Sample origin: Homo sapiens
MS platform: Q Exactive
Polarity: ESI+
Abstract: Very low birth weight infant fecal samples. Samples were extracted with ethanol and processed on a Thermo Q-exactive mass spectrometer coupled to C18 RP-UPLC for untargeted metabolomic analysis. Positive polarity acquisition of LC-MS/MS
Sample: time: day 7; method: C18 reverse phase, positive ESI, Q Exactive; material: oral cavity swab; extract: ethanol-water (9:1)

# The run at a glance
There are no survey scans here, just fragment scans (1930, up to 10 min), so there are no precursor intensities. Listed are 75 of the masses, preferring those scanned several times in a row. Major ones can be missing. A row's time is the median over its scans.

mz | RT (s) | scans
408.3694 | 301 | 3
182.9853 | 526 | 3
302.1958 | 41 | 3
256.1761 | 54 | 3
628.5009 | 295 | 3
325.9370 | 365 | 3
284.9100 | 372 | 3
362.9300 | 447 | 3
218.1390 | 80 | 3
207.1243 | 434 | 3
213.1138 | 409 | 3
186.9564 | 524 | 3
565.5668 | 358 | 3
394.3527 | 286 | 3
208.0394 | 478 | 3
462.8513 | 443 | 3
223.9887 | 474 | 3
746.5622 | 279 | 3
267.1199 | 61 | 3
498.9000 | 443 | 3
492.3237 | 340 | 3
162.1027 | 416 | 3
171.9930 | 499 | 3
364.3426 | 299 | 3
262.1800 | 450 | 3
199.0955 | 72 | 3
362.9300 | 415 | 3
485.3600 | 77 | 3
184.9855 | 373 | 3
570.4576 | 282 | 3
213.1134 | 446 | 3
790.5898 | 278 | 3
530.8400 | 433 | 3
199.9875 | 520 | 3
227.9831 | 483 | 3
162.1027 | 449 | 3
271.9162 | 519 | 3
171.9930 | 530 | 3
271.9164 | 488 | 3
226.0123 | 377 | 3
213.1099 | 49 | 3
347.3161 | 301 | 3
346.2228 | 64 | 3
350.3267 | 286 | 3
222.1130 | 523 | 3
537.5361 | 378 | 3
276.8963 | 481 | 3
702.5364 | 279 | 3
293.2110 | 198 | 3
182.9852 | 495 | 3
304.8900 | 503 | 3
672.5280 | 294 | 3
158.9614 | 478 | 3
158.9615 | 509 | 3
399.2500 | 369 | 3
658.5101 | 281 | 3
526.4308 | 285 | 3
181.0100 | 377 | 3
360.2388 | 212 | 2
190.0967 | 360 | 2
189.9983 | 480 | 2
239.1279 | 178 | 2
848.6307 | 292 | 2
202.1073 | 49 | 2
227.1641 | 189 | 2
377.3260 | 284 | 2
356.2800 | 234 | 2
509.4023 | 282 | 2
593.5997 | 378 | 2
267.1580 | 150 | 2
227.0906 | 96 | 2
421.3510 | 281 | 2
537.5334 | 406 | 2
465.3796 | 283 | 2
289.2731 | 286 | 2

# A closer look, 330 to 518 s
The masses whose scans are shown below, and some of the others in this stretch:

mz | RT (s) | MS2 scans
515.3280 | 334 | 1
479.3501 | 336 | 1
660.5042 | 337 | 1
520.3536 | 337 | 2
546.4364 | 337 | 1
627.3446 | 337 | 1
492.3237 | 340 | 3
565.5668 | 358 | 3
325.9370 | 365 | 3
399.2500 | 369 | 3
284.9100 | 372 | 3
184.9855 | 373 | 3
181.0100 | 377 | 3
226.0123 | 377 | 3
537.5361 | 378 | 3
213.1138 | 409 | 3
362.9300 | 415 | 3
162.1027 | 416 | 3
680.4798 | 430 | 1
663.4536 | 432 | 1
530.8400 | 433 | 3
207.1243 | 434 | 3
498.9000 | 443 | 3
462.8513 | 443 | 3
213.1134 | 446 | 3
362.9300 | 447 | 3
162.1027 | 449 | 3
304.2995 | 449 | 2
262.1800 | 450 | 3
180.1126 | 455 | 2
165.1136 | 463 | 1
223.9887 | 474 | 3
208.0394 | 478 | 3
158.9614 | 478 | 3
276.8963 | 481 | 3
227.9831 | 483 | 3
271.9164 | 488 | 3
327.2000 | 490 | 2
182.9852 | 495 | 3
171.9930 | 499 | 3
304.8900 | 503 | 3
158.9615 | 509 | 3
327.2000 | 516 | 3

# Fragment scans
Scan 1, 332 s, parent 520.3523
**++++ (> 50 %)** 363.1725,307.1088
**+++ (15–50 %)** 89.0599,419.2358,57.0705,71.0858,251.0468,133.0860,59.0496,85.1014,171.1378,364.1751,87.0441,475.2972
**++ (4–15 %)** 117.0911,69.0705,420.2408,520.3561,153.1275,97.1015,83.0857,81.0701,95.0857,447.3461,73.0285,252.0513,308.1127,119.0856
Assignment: C30H51NO4P+; most likely C30H47O4P as [M+NH4]+. No structure assigned. (p = 0.78).
Possible structures for C30H47O4P [M+NH4]+ (probability): bis(2,4-ditert-butylphenyl) ethyl phosphate, CCOP(=O)(Oc1ccc(C(C)(C)C)cc1C(C)(C)C)Oc1ccc(C(C)(C)C)cc1C(C)(C)C 0.49 | bis(4-nonylphenyl) hydrogen phosphate, CCCCCCCCCc1ccc(OP(=O)(O)Oc2ccc(CCCCCCCCC)cc2)cc1 0.03 | something else 0.48
Peaks: 57.0705 C4H9+ | 59.0496 C3H7O+ | 69.0705 C5H9+ | 71.0858 C5H11+ | 81.0701 C6H9+ | 83.0857 C6H11+ | 85.1014 C6H13+ | 95.0857 C7H11+ | 97.1015 C7H13+ | 119.0856 C9H11+ | 153.1275 C10H17O+ | 251.0468 C12H12O4P+ | 307.1088 C16H20O4P+ | 363.1725 C20H28O4P+ | 419.2358 C24H36O4P+ | 475.2972 C28H44O4P+ loss of C2H7N | 520.3561 C30H51NO4P+ (precursor)

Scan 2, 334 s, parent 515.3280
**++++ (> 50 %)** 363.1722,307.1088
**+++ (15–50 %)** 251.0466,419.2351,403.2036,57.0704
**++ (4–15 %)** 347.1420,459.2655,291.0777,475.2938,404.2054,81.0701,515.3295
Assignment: C31H48O4P+; most likely C31H47O4P as [M+H]+. No structure assigned. (p = 0.80).
Possible structures for C31H47O4P [M+H]+ (probability): C=C(C)OP(=O)(Oc1ccc(C(C)(C)C)cc1C(C)(C)C)Oc1ccc(C(C)(C)C)cc1C(C)(C)C (in silico) 0.15 | CC=COP(=O)(Oc1ccc(C(C)(C)C)cc1C(C)(C)C)Oc1ccc(C(C)(C)C)cc1C(C)(C)C (in silico) 0.03 | something else 0.82
Peaks: 57.0704 C4H9+ | 81.0701 C6H9+ | 251.0466 C12H12O4P+ | 291.0777 C15H16O4P+ | 307.1088 C16H20O4P+ | 347.1420 C19H24O4P+ | 363.1722 C20H28O4P+ | 403.2036 C23H32O4P+ | 419.2351 C24H36O4P+ loss of C7H12 | 459.2655 C27H40O4P+ loss of C4H8 | 515.3295 C31H48O4P+ (precursor)

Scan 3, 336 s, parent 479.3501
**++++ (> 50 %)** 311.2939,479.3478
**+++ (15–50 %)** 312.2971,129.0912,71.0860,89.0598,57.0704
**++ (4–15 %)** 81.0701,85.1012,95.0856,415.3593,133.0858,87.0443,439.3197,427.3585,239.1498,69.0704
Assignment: C30H48NaO3+; most likely C30H48O3 as [M+Na]+. No structure assigned. A better scan would help confirm this. (p = 0.88).
Possible structures for C30H48O3 [M+Na]+ (probability): Testosterone undecanoate, CCCCCCCCCCC(=O)OC1CCC2C3CCC4=CC(=O)CCC4(C)C3CCC12C 0.34 | Nandrolone laurate, CCCCCCCCCCCC(=O)OC1CCC2C3CCC4=CC(=O)CCC4C3CCC12C 0.18 | CC(=CCC(=O)C1=C(C)C(=O)C(C)=C(C)C1=O)CCCC(C)CCCC(C)CCCC(C)C 0.06 | CC(C)CCCC(C)C1CCC2C3CCC4CC5(CCC4(C)C3CCC12C)CC(=O)OC5=O 0.03 | something else 0.39
Peaks: 57.0704 C4H9+ | 69.0704 C5H9+ | 71.0860 C5H11+ | 81.0701 C6H9+ | 85.1012 C6H13+ | 87.0443 C4H7O2+ | 95.0856 C7H11+ | 129.0912 C7H13O2+ | 311.2939 C20H39O2+ | 415.3593 C28H47O2+ loss of C2HNaO | 427.3585 C29H47O2+ loss of CHNaO | 479.3478 C30H48NaO3+ (precursor)

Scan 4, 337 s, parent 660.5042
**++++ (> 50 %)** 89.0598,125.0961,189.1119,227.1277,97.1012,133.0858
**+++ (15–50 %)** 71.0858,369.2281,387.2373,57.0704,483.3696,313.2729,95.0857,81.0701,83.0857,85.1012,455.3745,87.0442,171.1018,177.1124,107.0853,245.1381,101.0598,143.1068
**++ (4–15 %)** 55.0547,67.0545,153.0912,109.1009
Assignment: Tentative composition C36H70NO9+.
Peaks: 55.0547 C4H7+ | 57.0704 C4H9+ | 67.0545 C5H7+ | 71.0858 C5H11+ | 81.0701 C6H9+ | 83.0857 C6H11+ | 85.1012 C6H13+ | 87.0442 C4H7O2+ | 95.0857 C7H11+ | 97.1012 C7H13+ | 101.0598 C5H9O2+ | 107.0853 C8H11+ | 109.1009 C8H13+ | 125.0961 C8H13O+ | 143.1068 C8H15O2+ | 153.0912 C9H13O2+ | 171.1018 C9H15O3+ | 189.1119 C9H17O4+ | 227.1277 C12H19O4+ | 245.1381 C12H21O5+ | 313.2729 C19H37O3+ | 387.2373 C20H35O7+ | 455.3745 C27H51O5+ | 483.3696 C28H51O6+

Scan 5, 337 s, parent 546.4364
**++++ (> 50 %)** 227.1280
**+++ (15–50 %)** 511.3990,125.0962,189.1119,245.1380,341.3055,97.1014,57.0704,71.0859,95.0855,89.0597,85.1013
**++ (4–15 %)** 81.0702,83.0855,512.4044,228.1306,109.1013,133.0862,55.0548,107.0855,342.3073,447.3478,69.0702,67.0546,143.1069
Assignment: C30H60NO7+; most likely C30H56O7 as [M+NH4]+. No structure assigned. (p = 0.99).
Peaks: 55.0548 C4H7+ | 57.0704 C4H9+ | 67.0546 C5H7+ | 69.0702 C5H9+ | 71.0859 C5H11+ | 81.0702 C6H9+ | 83.0855 C6H11+ | 85.1013 C6H13+ | 95.0855 C7H11+ | 97.1014 C7H13+ | 107.0855 C8H11+ | 109.1013 C8H13+ | 125.0962 C8H13O+ | 143.1069 C8H15O2+ | 189.1119 C9H17O4+ | 227.1280 C12H19O4+ | 245.1380 C12H21O5+ | 341.3055 C21H41O3+ | 447.3478 C28H47O4+ | 511.3990 C30H55O6+ loss of H2O + NH3

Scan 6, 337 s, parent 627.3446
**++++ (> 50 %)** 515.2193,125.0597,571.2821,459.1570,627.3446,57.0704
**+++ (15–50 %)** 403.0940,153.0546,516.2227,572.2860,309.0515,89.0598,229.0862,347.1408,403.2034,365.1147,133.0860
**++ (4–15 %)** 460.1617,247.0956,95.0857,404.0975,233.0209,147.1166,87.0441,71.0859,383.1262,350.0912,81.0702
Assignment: C36H52O7P+; most likely C36H51O7P as [M+H]+. No structure assigned. (p = 0.77).
Peaks: 57.0704 C4H9+ | 71.0859 C5H11+ | 81.0702 C6H9+ | 87.0441 C4H7O2+ | 95.0857 C7H11+ | 125.0597 C7H9O2+ | 147.1166 C11H15+ | 153.0546 C8H9O3+ | 229.0862 C14H13O3+ | 233.0209 C8H10O6P+ | 309.0515 C14H14O6P+ | 347.1408 C19H24O4P+ | 365.1147 C18H22O6P+ | 383.1262 C18H24O7P+ | 403.0940 C20H20O7P+ | 403.2034 C23H32O4P+ | 459.1570 C24H28O7P+ | 515.2193 C28H36O7P+ | 571.2821 C32H44O7P+ loss of C4H8 | 627.3446 C36H52O7P+ (precursor)

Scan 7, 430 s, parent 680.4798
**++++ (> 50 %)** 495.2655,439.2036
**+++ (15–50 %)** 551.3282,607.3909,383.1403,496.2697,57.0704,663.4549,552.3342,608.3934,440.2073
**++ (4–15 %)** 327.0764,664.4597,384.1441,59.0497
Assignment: Likely Tris(2,4-di-tert-butylphenyl)phosphate, CC(C)(C)c1ccc(OP(=O)(Oc2ccc(C(C)(C)C)cc2C(C)(C)C)Oc2ccc(C(C)(C)C)cc2C(C)(C)C)c(C(C)(C)C)c1 (C42H63O4P, [M+NH4]+). (p = 0.86).
Possible structures for C42H63O4P [M+NH4]+ (probability): Tris(2,4-di-tert-butylphenyl)phosphate, CC(C)(C)c1ccc(OP(=O)(Oc2ccc(C(C)(C)C)cc2C(C)(C)C)Oc2ccc(C(C)(C)C)cc2C(C)(C)C)c(C(C)(C)C)c1 0.86 | something else 0.14
Peaks: 57.0704 C4H9+ | 59.0497 C3H7O+ | 327.0764 C18H16O4P+ | 383.1403 C22H24O4P+ | 439.2036 C26H32O4P+ | 495.2655 C30H40O4P+ | 551.3282 C34H48O4P+ | 607.3909 C38H56O4P+ loss of C4H11N | 663.4549 C42H64O4P+ loss of NH3 | 664.4597 C42H65O4P+•

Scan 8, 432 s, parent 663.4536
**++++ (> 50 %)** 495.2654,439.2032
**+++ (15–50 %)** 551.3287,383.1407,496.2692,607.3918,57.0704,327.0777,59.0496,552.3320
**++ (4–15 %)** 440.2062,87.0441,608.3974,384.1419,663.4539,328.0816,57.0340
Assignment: Elutes with scan 7, and together they fit one molecule, C42H63O4P, as [M+NH4]+ there and [M+H]+ here. Level 3: C42H63O4P | [M+H]+ | Tris(2,4-di-tert-butylphenyl)phosphate or isomer | CC(C)(C)c1ccc(OP(=O)(Oc2ccc(C(C)(C)C)cc2C(C)(C)C)Oc2ccc(C(C)(C)C)cc2C(C)(C)C)c(C(C)(C)C)c1.
Peaks: 327.0777 C18H16O4P+ | 383.1407 C22H24O4P+ | 439.2032 C26H32O4P+ | 495.2654 C30H40O4P+ | 551.3287 C34H48O4P+ | 607.3918 C38H56O4P+ loss of C4H8 | 663.4539 C42H64O4P+ (precursor)

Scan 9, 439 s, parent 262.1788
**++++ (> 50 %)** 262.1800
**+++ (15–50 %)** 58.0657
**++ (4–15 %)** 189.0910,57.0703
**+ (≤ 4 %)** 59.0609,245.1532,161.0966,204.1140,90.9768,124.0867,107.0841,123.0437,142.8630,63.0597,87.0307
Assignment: The ion is C16H24NO2+. (p = 1.00).
Peaks: 57.0703 C4H9+ | 58.0657 C3H8N+ | 123.0437 C7H7O2+ | 161.0966 C11H13O+ | 189.0910 C12H13O2+ loss of C4H11N | 245.1532 C16H21O2+ loss of NH3 | 262.1800 C16H24NO2+ (precursor)

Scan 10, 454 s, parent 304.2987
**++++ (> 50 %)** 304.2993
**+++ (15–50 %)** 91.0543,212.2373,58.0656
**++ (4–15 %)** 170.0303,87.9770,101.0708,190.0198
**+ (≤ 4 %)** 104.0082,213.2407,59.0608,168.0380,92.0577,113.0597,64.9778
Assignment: [M]+ of C21H38N: Benzododecinium, CCCCCCCCCCCC[N+](C)(C)Cc1ccccc1, or an isomer much like it. (p = 0.95). Class: Benzene and substituted derivatives.
Peaks: 58.0656 C3H8N+ | 91.0543 C7H7+ | 212.2373 C14H30N+ loss of C7H8 | 304.2993 C21H38N+ (precursor)

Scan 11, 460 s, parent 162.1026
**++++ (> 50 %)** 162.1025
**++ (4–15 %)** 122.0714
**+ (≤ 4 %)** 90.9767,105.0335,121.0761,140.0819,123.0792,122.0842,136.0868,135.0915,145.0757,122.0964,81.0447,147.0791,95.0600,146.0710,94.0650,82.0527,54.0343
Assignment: The ion is C9H12N3+. (p = 0.96).
Peaks: 54.0343 C3H4N+ | 81.0447 C4H5N2+ loss of C5H7N | 94.0650 C6H8N+ loss of C3H4N2 | 95.0600 C5H7N2+ loss of C4H5N | 121.0761 C7H9N2+ loss of C2H3N | 122.0714 C6H8N3+ loss of C3H4 | 122.0842 C7H10N2+• | 122.0964 C8H12N+ loss of CN2 | 123.0792 C6H9N3+• | 135.0915 C8H11N2+ loss of HCN | 136.0868 C7H10N3+ loss of C2H2 | 145.0757 C9H9N2+ loss of NH3 | 146.0710 C8H8N3+ loss of CH4 | 147.0791 C8H9N3+• | 162.1025 C9H12N3+ (precursor)

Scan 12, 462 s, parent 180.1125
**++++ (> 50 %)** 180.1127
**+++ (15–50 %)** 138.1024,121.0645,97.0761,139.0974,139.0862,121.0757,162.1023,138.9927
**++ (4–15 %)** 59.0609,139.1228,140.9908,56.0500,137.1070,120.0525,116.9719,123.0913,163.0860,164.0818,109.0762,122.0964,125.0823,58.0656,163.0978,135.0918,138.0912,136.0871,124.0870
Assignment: The ion is C9H14N3O+. (p = 0.99).
Peaks: 56.0500 C3H6N+ | 58.0656 C3H8N+ | 59.0609 C2H7N2+ | 97.0761 C5H9N2+ loss of C4H5NO | 109.0762 C6H9N2+ loss of C3H5NO | 121.0645 C8H9O+ loss of CH5N3 | 121.0757 C7H9N2+ loss of C2H5NO | 122.0964 C8H12N+ loss of CH2N2O | 123.0913 C7H11N2+ loss of C2H3NO | 124.0870 C6H10N3+ loss of C3H4O | 135.0918 C8H11N2+ loss of CH3NO | 136.0871 C7H10N3+ loss of C2H4O | 137.1070 C8H13N2+ loss of HNCO | 138.0912 C8H12NO+ loss of CH2N2 | 138.1024 C7H12N3+ loss of C2H2O | 139.0862 C7H11N2O+ loss of C2H3N | 162.1023 C9H12N3+ loss of H2O | 163.0860 C9H11N2O+ loss of NH3 | 164.0818 C8H10N3O+ loss of CH4 | 180.1127 C9H14N3O+ (precursor)

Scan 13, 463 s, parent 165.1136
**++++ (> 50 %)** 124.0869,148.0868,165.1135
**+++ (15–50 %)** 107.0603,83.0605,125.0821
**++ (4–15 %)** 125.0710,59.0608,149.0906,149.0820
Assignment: The ion is C8H13N4+. (p = 1.00).
Peaks: 59.0608 C2H7N2+ | 83.0605 C4H7N2+ loss of C4H6N2 | 107.0603 C6H7N2+ loss of C2H6N2 | 124.0869 C6H10N3+ loss of C2H3N | 125.0821 C5H9N4+ loss of C3H4 | 148.0868 C8H10N3+ loss of NH3 | 149.0820 C7H9N4+ loss of CH4 | 165.1135 C8H13N4+ (precursor)

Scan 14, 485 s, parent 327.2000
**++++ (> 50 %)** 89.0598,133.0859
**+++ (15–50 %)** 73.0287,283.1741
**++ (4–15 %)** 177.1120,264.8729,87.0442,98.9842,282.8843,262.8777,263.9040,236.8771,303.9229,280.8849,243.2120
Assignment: [M+H]+ of C14H30O8: heptaethylene glycol, OCCOCCOCCOCCOCCOCCOCCO, or an isomer much like it. (p = 0.94). Class: Organooxygen compounds.
Possible structures for C14H30O8 [M+H]+ (probability): heptaethylene glycol, OCCOCCOCCOCCOCCOCCOCCO 0.49 | something else 0.51
Peaks: 73.0287 C3H5O2+ | 87.0442 C4H7O2+ | 89.0598 C4H9O2+ | 133.0859 C6H13O3+ | 177.1120 C8H17O4+ | 283.1741 C12H27O7+ loss of C2H4O

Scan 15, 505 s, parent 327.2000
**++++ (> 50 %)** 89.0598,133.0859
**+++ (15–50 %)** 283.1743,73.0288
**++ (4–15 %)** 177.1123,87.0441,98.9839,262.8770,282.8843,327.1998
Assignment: [M+H]+ of C14H30O8: heptaethylene glycol, OCCOCCOCCOCCOCCOCCOCCO, or an isomer much like it. (p = 0.94).
Possible structures for C14H30O8 [M+H]+ (probability): heptaethylene glycol, OCCOCCOCCOCCOCCOCCOCCO 0.49 | something else 0.51
Peaks: 73.0288 C3H5O2+ | 87.0441 C4H7O2+ | 89.0598 C4H9O2+ | 133.0859 C6H13O3+ | 177.1123 C8H17O4+ | 283.1743 C12H27O7+ loss of C2H4O | 327.1998 C14H31O8+ (precursor)

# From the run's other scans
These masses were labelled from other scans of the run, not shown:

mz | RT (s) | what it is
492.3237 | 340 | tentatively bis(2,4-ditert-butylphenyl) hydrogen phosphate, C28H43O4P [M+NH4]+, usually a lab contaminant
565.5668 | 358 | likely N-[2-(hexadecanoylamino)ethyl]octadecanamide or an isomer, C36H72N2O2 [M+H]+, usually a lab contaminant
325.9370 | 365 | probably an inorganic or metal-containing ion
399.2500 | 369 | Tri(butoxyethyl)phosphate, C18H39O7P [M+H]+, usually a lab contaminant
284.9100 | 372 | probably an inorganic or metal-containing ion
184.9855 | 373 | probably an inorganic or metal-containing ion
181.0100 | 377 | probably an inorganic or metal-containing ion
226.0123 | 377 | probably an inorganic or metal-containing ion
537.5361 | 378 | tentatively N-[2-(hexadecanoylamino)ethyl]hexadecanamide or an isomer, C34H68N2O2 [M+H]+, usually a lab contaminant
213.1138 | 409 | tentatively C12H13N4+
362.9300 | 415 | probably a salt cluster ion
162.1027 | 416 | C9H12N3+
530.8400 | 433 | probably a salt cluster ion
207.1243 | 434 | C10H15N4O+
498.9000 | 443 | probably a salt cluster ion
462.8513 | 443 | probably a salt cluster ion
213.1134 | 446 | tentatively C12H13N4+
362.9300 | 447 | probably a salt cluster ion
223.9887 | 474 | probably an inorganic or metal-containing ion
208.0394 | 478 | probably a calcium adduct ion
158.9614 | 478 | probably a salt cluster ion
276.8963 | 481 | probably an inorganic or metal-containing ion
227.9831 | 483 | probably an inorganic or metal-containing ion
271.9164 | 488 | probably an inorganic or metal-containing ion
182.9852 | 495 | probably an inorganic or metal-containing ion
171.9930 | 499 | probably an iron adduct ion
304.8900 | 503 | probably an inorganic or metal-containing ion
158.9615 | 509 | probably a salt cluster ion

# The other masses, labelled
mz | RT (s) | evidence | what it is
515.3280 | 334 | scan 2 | probably C31H47O4P [M+H]+
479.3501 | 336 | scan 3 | probably C30H48O3 [M+Na]+
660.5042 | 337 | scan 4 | tentatively C36H70NO9+
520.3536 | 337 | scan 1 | probably C30H47O4P [M+NH4]+
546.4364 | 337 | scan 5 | probably C30H56O7 [M+NH4]+
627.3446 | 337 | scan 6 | probably C36H51O7P [M+H]+
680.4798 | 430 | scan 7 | likely Tris(2,4-di-tert-butylphenyl)phosphate, C42H63O4P [M+NH4]+, usually a lab contaminant
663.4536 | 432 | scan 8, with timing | probably [M+H]+ of the molecule that gives 680.4798 (likely Tris(2,4-di-tert-butylphenyl)phosphate), usually a lab contaminant
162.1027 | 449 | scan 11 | C9H12N3+
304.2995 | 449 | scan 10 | Benzododecinium or an isomer, C21H38N [M]+, usually a lab contaminant
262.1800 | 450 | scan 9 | C16H24NO2+
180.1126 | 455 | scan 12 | C9H14N3O+
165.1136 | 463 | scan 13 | C8H13N4+
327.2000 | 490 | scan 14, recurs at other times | heptaethylene glycol or an isomer, C14H30O8 [M+H]+, usually a lab contaminant (perhaps background, or a peak's tail)
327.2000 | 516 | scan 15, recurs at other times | heptaethylene glycol or an isomer, C14H30O8 [M+H]+, usually a lab contaminant (perhaps background, or a peak's tail)

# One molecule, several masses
- At 430 s, 2 masses probably come from one molecule, likely Tris(2,4-di-tert-butylphenyl)phosphate (C42H63O4P), usually a lab contaminant: 680.4798 [M+NH4]+ and 663.4536 [M+H]+.